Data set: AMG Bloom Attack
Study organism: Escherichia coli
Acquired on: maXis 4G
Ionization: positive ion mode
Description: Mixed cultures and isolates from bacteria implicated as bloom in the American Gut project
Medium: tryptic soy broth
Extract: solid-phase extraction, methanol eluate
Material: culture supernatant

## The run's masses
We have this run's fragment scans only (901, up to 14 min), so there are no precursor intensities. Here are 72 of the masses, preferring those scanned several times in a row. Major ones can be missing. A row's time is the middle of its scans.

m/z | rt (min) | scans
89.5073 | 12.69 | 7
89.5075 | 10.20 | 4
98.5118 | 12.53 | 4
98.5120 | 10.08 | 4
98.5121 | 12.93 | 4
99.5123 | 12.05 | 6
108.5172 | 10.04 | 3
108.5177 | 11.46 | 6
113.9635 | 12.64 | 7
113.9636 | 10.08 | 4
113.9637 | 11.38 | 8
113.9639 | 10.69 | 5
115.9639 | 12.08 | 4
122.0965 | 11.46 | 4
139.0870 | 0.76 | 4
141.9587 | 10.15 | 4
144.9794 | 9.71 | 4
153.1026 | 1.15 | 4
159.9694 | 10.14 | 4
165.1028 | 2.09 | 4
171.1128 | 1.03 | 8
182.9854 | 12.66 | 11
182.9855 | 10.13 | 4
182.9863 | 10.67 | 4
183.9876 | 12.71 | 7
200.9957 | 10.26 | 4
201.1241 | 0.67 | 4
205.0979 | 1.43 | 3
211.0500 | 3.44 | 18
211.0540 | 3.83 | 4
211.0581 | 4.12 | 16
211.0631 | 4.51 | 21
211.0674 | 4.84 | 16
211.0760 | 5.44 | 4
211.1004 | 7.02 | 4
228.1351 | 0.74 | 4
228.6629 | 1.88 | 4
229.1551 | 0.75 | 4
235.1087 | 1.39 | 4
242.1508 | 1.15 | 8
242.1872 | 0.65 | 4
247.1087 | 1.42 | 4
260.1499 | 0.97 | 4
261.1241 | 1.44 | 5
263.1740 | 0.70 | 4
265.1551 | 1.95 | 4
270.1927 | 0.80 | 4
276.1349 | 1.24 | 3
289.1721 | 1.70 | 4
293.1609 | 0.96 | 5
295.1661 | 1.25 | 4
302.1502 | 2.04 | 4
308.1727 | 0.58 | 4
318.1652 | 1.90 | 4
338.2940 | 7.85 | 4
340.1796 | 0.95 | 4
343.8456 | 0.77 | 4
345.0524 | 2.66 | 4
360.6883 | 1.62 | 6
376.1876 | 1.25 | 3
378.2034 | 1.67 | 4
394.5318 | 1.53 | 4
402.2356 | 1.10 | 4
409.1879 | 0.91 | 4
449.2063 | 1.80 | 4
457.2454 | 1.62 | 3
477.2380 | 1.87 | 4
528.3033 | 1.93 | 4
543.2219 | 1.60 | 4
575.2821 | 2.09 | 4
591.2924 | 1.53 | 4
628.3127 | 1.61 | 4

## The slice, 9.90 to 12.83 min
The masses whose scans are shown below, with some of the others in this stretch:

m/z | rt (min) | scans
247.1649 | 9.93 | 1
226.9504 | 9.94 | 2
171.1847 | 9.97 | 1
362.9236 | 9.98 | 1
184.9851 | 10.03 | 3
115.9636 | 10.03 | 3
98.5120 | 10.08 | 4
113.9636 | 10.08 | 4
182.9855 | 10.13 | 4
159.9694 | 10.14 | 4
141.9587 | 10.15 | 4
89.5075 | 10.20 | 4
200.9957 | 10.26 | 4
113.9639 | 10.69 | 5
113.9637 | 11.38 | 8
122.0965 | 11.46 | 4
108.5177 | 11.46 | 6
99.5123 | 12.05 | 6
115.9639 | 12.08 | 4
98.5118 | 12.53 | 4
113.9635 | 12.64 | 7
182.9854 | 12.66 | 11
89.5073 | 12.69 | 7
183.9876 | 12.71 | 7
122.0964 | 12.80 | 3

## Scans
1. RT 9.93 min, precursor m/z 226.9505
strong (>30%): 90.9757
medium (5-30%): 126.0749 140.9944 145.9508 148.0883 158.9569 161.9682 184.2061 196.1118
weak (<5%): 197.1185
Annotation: Reads as salt cluster ion. This scan alone may not settle the call.

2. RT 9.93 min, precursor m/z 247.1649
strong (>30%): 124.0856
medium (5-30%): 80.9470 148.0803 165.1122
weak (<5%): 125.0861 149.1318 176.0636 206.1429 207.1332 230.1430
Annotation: Ion formula C12H19N6+; adduct and structure open.

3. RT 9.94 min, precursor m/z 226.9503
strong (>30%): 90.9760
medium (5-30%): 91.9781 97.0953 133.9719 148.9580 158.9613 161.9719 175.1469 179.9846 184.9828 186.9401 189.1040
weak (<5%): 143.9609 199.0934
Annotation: Reads as salt cluster ion.

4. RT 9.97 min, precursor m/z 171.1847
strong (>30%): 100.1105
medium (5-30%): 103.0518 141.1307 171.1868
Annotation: Likely formula C10H22N2 ([M+H]+, ion C10H23N2+).

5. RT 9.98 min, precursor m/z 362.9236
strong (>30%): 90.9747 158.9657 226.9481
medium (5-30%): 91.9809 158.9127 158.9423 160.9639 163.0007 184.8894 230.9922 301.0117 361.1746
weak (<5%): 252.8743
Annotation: Reads as salt cluster ion.

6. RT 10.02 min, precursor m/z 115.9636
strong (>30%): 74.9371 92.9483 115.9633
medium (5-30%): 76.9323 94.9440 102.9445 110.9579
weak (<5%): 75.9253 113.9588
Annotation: Reads as inorganic or metal-containing ion.

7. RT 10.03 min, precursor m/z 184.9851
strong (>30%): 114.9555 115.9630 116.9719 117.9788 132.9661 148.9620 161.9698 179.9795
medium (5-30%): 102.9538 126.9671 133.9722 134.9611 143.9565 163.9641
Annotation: Reads as inorganic or metal-containing ion.

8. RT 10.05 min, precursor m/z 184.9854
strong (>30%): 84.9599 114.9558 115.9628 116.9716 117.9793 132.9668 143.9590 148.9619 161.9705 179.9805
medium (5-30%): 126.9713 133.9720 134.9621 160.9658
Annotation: Reads as inorganic or metal-containing ion.

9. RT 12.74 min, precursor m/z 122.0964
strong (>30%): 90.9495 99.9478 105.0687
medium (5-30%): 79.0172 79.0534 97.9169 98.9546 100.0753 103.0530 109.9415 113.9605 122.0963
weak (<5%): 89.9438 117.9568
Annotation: Ion formula C8H12N+; adduct and structure open. Likely class: Benzene and substituted derivatives.

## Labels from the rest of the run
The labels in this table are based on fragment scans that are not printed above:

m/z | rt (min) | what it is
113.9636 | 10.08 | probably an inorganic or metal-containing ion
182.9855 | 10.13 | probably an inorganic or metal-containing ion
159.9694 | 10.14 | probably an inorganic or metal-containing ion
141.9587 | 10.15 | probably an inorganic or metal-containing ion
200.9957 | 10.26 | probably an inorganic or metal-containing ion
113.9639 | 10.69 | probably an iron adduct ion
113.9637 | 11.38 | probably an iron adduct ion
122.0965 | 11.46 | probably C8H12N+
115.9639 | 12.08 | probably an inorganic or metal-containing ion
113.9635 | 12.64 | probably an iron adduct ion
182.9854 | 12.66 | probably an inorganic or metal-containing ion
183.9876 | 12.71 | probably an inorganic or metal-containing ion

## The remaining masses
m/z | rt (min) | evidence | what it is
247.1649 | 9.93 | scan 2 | C12H19N6+
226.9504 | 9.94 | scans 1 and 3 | probably a salt cluster ion
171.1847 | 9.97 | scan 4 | probably C10H22N2 [M+H]+
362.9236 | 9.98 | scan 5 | probably a salt cluster ion
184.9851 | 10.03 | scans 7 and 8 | probably an inorganic or metal-containing ion
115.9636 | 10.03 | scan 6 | probably an inorganic or metal-containing ion
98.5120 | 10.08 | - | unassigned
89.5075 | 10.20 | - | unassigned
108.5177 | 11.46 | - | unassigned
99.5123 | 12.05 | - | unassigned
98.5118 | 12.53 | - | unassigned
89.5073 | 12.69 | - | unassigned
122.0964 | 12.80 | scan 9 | C8H12N+